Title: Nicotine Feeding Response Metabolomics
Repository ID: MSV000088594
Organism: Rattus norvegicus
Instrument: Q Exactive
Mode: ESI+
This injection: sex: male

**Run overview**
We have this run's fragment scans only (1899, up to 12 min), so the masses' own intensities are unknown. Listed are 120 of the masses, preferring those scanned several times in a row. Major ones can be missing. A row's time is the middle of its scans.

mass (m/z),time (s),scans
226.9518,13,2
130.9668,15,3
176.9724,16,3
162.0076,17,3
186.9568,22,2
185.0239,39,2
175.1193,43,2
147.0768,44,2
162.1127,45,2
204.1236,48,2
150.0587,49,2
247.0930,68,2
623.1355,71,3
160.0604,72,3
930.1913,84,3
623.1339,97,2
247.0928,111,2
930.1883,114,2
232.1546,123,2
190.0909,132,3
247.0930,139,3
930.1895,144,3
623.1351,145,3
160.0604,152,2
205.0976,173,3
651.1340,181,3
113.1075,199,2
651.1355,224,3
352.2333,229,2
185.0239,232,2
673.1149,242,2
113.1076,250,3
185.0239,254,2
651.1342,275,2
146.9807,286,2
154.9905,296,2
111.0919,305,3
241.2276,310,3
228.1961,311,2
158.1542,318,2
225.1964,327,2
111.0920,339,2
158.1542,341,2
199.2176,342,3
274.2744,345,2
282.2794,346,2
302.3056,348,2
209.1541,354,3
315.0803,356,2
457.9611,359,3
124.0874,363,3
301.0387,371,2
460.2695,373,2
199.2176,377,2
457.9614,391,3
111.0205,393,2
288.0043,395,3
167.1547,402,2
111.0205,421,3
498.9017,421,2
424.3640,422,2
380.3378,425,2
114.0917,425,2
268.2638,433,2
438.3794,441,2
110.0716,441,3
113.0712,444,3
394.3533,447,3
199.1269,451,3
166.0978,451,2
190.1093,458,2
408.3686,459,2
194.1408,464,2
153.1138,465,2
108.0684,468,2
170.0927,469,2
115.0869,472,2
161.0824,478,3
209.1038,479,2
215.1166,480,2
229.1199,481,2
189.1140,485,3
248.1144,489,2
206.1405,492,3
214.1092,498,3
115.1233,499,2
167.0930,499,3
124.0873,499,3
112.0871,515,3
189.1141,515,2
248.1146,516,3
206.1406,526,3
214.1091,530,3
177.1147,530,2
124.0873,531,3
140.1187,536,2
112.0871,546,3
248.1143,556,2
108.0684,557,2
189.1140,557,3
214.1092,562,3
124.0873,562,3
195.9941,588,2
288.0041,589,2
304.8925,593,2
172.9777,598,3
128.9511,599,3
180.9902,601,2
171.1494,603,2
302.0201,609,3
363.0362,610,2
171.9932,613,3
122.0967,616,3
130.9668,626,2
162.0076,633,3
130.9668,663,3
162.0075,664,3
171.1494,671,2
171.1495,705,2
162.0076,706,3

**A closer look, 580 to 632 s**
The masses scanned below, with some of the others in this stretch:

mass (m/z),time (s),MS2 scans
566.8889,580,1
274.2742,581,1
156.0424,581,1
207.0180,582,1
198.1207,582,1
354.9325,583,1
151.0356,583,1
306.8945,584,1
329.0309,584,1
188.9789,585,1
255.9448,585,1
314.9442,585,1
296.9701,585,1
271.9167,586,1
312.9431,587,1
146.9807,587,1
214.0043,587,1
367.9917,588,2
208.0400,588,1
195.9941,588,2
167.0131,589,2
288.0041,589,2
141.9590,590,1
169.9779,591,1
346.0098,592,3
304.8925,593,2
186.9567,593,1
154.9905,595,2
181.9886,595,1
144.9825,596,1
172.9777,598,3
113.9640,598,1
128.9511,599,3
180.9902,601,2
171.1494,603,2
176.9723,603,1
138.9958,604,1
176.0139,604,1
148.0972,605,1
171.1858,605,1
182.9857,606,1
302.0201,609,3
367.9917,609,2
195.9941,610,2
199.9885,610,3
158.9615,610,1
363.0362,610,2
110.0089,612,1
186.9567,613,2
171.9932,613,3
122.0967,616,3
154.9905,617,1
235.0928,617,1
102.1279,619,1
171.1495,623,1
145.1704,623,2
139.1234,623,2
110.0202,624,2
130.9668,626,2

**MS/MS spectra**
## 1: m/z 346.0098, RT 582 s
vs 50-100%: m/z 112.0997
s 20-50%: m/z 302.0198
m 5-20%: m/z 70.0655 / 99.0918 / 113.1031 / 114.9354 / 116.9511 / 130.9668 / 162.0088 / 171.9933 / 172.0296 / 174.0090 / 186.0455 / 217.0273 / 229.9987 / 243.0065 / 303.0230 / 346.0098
Probably not a sample metabolite as such: iron adduct ion, FeC10H14N2O8+. A better scan would help confirm this. Confidence 0.70.

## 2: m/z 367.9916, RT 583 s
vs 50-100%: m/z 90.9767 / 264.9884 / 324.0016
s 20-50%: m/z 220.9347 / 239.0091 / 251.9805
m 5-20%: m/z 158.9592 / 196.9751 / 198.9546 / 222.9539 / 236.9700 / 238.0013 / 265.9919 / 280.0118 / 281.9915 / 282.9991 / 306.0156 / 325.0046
Reads as metal adduct ion. Confidence 0.78.

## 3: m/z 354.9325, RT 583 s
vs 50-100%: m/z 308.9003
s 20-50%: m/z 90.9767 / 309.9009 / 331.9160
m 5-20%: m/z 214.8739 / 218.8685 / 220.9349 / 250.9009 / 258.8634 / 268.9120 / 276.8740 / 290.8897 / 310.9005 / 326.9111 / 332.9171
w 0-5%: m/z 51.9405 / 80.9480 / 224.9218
Reads as inorganic or metal-containing ion. Confidence 0.80.

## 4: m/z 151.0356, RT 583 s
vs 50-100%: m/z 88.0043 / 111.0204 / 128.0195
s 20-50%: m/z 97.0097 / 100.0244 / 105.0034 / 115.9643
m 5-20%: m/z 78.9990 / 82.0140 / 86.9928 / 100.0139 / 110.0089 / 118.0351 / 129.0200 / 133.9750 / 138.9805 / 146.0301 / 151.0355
Probably not a sample metabolite as such: magnesium adduct ion, MgC5H7N2O2+. A better scan would help confirm this. Confidence 0.77.

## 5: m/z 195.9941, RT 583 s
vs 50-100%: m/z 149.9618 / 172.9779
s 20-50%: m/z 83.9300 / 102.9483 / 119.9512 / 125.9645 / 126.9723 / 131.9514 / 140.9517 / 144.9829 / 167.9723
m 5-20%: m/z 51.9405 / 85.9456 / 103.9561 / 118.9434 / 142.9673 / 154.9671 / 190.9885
Reads as inorganic or metal-containing ion. Confidence 0.80.

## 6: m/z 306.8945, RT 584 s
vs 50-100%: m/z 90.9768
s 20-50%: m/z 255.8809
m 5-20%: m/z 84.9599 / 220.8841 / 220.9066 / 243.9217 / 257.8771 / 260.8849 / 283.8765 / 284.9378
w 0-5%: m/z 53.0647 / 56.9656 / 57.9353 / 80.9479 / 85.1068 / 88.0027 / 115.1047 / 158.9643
Reads as inorganic or metal-containing ion. Confidence 0.80.

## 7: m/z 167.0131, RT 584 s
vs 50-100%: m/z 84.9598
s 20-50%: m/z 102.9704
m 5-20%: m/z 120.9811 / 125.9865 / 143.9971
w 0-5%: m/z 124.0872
Reads as inorganic or metal-containing ion. Confidence 0.80.

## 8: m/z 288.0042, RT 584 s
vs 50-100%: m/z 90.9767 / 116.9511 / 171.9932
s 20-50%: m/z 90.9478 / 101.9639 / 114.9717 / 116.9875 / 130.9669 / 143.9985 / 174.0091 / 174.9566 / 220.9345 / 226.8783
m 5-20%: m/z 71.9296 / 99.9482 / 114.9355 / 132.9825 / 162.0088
Reads as inorganic or metal-containing ion. Confidence 0.80.

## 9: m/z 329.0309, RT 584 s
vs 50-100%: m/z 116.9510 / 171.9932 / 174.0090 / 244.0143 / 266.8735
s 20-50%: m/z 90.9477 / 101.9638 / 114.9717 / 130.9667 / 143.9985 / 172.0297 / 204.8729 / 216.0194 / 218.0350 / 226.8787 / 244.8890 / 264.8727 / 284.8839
Reads as inorganic or metal-containing ion. Confidence 0.80.

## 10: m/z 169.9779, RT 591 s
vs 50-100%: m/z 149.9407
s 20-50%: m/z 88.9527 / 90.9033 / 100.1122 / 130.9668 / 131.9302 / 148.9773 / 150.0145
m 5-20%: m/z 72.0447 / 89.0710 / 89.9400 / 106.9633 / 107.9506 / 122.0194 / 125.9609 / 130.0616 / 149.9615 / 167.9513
Reads as inorganic or metal-containing ion. Confidence 0.80.

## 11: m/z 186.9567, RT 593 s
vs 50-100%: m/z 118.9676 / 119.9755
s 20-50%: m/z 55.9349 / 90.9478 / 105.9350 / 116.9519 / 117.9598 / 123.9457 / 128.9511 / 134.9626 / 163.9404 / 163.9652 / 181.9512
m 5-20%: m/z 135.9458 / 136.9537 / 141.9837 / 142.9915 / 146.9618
Reads as inorganic or metal-containing ion. Confidence 0.80.

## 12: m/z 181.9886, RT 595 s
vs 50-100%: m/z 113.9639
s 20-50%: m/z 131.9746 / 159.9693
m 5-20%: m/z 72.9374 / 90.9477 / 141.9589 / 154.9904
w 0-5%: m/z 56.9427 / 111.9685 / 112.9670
Reads as inorganic or metal-containing ion. Confidence 0.80.

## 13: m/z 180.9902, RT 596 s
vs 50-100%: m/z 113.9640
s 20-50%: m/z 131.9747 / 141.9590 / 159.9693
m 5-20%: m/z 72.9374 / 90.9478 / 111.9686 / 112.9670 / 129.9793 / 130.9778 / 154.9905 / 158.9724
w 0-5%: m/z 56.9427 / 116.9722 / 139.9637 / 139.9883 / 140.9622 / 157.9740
Reads as inorganic or metal-containing ion. Confidence 0.80.

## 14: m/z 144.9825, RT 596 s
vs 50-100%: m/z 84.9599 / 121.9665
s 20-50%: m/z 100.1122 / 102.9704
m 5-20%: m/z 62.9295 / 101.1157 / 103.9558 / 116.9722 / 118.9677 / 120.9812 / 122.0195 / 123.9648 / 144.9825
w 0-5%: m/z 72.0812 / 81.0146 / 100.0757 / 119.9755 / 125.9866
Reads as inorganic or metal-containing ion. Confidence 0.80.

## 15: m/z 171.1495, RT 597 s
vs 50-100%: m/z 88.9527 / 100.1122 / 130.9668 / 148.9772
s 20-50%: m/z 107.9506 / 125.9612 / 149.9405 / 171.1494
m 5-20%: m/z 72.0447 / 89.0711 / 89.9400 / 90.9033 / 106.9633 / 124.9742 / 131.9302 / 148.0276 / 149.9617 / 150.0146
Ion C9H19N2O+, likely [M+H]+ of C9H18N2O; structure open. Some main peaks are unassigned, so the spectrum may be mixed.

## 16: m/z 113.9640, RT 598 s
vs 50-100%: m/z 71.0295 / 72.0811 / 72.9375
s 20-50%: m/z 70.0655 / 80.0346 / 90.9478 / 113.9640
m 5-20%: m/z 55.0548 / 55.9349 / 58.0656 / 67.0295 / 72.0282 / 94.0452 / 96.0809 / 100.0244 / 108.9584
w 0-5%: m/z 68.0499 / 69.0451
Probably not a sample metabolite as such: iron adduct ion, FeC2H4NO+. A better scan would help confirm this. Confidence 0.95.

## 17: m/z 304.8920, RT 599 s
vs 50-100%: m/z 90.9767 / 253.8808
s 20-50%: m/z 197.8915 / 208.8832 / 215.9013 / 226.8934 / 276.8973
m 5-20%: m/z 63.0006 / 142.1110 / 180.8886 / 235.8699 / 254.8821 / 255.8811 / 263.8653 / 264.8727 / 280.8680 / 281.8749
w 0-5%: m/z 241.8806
Reads as inorganic or metal-containing ion. Confidence 0.80.

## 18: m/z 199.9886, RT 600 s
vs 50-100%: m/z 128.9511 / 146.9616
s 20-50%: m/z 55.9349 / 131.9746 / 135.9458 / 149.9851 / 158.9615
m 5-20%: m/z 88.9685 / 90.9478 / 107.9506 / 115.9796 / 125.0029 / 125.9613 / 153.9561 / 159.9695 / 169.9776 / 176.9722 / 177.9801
Reads as inorganic or metal-containing ion. Confidence 0.80.

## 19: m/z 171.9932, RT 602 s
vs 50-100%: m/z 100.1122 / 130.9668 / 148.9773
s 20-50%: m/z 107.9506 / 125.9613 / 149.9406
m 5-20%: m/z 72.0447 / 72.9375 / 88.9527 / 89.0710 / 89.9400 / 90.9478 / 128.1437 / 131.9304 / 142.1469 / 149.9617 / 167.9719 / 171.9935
Reads as inorganic or metal-containing ion. Confidence 0.80.

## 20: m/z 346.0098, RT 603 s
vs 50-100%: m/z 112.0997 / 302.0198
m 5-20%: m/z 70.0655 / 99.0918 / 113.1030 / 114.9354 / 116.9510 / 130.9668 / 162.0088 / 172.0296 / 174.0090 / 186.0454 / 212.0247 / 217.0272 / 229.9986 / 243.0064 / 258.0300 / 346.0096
Mass differences fit CO2 to 302.0198. Low-mass fragments fit 99.0918 C5H11N2+, 70.0655 C4H8N+. Often a marker: 70.0655 (proline immonium); isomers are possible.

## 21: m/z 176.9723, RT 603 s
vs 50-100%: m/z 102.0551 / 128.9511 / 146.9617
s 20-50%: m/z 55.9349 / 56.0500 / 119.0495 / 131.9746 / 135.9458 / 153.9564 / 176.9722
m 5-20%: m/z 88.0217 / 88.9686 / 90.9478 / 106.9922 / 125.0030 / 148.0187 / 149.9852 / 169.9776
Reads as inorganic or metal-containing ion. Confidence 0.80.

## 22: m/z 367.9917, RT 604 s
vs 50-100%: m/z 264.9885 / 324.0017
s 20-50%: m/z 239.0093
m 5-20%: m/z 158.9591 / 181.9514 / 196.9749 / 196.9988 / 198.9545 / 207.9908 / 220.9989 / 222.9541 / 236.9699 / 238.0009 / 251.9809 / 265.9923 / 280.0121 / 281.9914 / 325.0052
Reads as metal adduct ion. Confidence 0.78.

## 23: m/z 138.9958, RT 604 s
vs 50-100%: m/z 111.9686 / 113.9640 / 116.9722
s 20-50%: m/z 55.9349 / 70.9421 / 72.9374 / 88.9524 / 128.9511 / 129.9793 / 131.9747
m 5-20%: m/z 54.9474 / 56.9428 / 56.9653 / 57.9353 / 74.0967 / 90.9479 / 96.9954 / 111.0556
Reads as inorganic or metal-containing ion. Confidence 0.80.

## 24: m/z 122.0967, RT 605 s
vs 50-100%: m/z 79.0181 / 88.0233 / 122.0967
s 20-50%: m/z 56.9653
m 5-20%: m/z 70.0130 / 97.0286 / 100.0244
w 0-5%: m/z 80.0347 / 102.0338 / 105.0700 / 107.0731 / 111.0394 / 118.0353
Best ion formula, uncertain: C8H12N+. The call may need more than this one scan. Some main peaks are unassigned, so the spectrum may be mixed.

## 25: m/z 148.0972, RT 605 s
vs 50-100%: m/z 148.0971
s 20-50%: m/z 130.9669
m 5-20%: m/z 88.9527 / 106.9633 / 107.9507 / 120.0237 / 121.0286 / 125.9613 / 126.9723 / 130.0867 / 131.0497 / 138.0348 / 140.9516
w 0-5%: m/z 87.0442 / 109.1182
Best ion formula, uncertain: C6H14NO3+.

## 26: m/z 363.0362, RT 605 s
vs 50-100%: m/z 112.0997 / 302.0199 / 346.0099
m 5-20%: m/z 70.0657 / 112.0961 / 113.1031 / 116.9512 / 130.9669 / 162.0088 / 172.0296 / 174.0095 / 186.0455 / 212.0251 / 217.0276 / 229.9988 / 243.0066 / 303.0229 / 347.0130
Mass differences fit NH3 to 346.0099. Low-mass fragments fit 70.0657 C4H8N+.

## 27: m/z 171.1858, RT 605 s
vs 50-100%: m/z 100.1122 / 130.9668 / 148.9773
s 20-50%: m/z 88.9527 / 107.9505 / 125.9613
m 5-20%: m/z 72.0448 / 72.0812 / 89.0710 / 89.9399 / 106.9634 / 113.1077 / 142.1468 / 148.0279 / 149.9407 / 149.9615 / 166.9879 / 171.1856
Best ion formula, uncertain: C10H23N2+. Some main peaks are unassigned, so the spectrum may be mixed.

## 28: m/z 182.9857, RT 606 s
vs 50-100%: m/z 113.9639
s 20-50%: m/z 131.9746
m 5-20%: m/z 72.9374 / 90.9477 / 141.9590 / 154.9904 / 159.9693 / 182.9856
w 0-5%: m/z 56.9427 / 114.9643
Reads as inorganic or metal-containing ion. Confidence 0.80.

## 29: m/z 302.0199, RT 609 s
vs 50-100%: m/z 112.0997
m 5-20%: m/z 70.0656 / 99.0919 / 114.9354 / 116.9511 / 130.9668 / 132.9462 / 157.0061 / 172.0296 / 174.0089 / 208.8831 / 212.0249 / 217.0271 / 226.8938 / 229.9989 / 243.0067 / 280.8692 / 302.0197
Low-mass fragments fit 99.0919 C5H11N2+, 70.0656 C4H8N+. Often a marker: 70.0656 (proline immonium); isomers are possible.

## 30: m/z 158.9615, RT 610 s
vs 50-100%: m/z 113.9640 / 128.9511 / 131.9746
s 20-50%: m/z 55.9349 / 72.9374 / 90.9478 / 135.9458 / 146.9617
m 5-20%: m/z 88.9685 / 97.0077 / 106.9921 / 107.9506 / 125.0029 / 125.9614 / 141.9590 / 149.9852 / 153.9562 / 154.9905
Reads as salt cluster ion. Confidence 0.80.

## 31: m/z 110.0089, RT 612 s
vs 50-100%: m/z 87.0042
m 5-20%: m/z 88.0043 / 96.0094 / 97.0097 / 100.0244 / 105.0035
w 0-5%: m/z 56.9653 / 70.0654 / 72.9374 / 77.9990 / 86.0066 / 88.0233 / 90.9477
Probably not a sample metabolite as such: magnesium adduct ion, MgC3H4NO2+. Confidence 0.94.

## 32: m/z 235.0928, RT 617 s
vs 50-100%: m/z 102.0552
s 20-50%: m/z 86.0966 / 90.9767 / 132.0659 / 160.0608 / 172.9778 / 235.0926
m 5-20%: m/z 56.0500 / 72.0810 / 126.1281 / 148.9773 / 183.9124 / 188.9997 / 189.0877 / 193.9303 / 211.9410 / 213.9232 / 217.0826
[M+H]+ of C8H14N2O6, probably Ethylenediaminetriacetic acid, O=C(O)CNCCN(CC(=O)O)CC(=O)O. Confidence 0.72. Class: Carboxylic acids and derivatives.
Candidates for C8H14N2O6 [M+H]+, with the chance of each:
  Ethylenediaminetriacetic acid, O=C(O)CNCCN(CC(=O)O)CC(=O)O: 0.72
  none of these: 0.28
Peaks:
  235.0926 precursor
  217.0826 C8H13N2O5+ loss of H2O
  189.0877 C7H13N2O4+ loss of CH2O2
  160.0608 C6H10NO4+ from *CCN(CC(=O)O)CC(=O)O
  132.0659 C5H10NO3+ loss of C3H5NO3
  102.0552 C4H8NO2+ from *CCNCC(=O)O
  86.0966 C5H12N+ loss of C3H3NO6
  72.0810 C4H10N+ loss of C4H5NO6
  56.0500 C3H6N+ loss of C5H9NO6

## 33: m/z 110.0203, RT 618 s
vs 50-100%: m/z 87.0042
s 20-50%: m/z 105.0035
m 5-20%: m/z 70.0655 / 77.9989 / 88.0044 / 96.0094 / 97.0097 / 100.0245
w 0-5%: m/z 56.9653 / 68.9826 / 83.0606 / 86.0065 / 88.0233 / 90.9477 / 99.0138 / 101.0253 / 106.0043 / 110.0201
Reads as inorganic or metal-containing ion. Confidence 0.91.

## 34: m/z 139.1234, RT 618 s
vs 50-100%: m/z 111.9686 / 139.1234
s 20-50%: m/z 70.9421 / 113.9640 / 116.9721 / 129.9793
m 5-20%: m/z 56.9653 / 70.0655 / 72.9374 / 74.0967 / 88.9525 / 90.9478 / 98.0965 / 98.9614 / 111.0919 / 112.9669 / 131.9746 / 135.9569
Best ion formula, uncertain: C8H15N2+. The call may need more than this one scan. Some main peaks are unassigned, so the spectrum may be mixed.

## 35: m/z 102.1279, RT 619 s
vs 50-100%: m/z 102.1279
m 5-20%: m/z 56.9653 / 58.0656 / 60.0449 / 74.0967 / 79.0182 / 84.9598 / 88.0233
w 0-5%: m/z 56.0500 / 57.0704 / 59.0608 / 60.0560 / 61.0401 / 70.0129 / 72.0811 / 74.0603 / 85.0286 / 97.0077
Ion C6H16N+, likely [M+H]+ of C6H15N; structure open.

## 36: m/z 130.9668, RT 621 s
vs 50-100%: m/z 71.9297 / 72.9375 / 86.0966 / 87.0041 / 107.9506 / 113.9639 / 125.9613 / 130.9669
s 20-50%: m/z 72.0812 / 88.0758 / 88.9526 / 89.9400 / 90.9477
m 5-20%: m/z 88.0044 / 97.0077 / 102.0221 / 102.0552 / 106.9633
Probably not a sample metabolite as such: iron adduct ion, FeC2H5NO2+. Confidence 0.97.

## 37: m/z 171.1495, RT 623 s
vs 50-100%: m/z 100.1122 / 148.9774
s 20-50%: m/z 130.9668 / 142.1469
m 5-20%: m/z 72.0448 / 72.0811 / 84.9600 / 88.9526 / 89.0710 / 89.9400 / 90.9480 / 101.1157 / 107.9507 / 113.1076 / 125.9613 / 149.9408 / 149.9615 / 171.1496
Ion C9H19N2O+, likely [M+H]+ of C9H18N2O; structure open.

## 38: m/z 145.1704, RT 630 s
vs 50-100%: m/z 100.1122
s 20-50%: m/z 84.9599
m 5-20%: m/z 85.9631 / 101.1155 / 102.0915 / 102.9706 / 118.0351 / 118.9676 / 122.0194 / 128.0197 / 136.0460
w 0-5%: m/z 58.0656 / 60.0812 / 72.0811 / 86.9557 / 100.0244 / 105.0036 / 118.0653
Ion C8H21N2+, likely [M+H]+ of C8H20N2; structure open. Confidence 0.74.
Peaks:
  100.1122 C6H14N+ loss of C2H7N
  72.0811 C4H10N+ loss of C4H11N
  58.0656 C3H8N+ loss of C5H13N

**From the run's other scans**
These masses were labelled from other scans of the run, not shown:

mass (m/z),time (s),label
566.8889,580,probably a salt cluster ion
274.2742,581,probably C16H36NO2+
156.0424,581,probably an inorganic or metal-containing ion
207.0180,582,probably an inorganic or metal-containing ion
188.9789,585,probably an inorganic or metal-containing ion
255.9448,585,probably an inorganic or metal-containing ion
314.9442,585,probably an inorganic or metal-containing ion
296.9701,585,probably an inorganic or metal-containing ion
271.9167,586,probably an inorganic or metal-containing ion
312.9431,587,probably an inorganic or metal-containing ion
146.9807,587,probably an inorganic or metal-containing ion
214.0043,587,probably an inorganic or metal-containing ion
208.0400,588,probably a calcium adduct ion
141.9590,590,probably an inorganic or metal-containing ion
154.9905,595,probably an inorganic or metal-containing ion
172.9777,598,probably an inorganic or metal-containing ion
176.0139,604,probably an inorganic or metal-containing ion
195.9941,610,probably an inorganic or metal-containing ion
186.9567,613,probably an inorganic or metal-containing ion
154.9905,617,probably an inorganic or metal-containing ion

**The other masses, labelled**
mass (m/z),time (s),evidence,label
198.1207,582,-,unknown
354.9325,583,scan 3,probably an inorganic or metal-containing ion
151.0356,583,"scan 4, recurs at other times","probably a magnesium adduct ion (perhaps background, or a peak's tail)"
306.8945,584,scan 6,probably an inorganic or metal-containing ion
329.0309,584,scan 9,probably an inorganic or metal-containing ion
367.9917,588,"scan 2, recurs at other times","probably a metal adduct ion (perhaps background, or a peak's tail)"
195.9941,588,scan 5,probably an inorganic or metal-containing ion
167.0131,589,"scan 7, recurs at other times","probably an inorganic or metal-containing ion (perhaps background, or a peak's tail)"
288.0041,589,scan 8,probably an inorganic or metal-containing ion
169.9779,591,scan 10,probably an inorganic or metal-containing ion
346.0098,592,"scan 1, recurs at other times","probably an iron adduct ion (perhaps background, or a peak's tail)"
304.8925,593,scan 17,probably an inorganic or metal-containing ion
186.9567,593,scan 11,probably an inorganic or metal-containing ion
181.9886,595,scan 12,probably an inorganic or metal-containing ion
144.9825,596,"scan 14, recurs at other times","probably an inorganic or metal-containing ion (perhaps background, or a peak's tail)"
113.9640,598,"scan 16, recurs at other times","probably an iron adduct ion (perhaps background, or a peak's tail)"
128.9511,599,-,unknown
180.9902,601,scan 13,probably an inorganic or metal-containing ion
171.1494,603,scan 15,probably C9H18N2O [M+H]+ (the spectrum may be mixed)
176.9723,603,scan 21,probably an inorganic or metal-containing ion
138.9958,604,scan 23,probably an inorganic or metal-containing ion
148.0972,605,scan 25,tentatively C6H14NO3+
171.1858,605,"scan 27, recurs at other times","tentatively C10H23N2+ (the spectrum may be mixed) (perhaps background, or a peak's tail)"
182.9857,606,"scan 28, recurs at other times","probably an inorganic or metal-containing ion (perhaps background, or a peak's tail)"
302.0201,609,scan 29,unknown
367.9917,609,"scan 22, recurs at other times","probably a metal adduct ion (perhaps background, or a peak's tail)"
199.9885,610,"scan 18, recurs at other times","probably an inorganic or metal-containing ion (perhaps background, or a peak's tail)"
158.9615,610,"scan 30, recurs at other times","probably a salt cluster ion (perhaps background, or a peak's tail)"
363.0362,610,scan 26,unknown
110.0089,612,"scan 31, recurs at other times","probably a magnesium adduct ion (perhaps background, or a peak's tail)"
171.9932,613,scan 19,probably an inorganic or metal-containing ion
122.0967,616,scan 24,tentatively C8H12N+ (the spectrum may be mixed)
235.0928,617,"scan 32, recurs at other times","likely Ethylenediaminetriacetic acid, C8H14N2O6 [M+H]+ (perhaps background, or a peak's tail)"
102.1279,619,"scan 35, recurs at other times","probably C6H15N [M+H]+ (perhaps background, or a peak's tail)"
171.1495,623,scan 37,probably C9H18N2O [M+H]+
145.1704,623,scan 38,probably C8H20N2 [M+H]+
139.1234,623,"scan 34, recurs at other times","tentatively C8H15N2+ (the spectrum may be mixed) (perhaps background, or a peak's tail)"
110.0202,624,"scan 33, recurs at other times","probably an inorganic or metal-containing ion (perhaps background, or a peak's tail)"
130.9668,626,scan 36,probably an iron adduct ion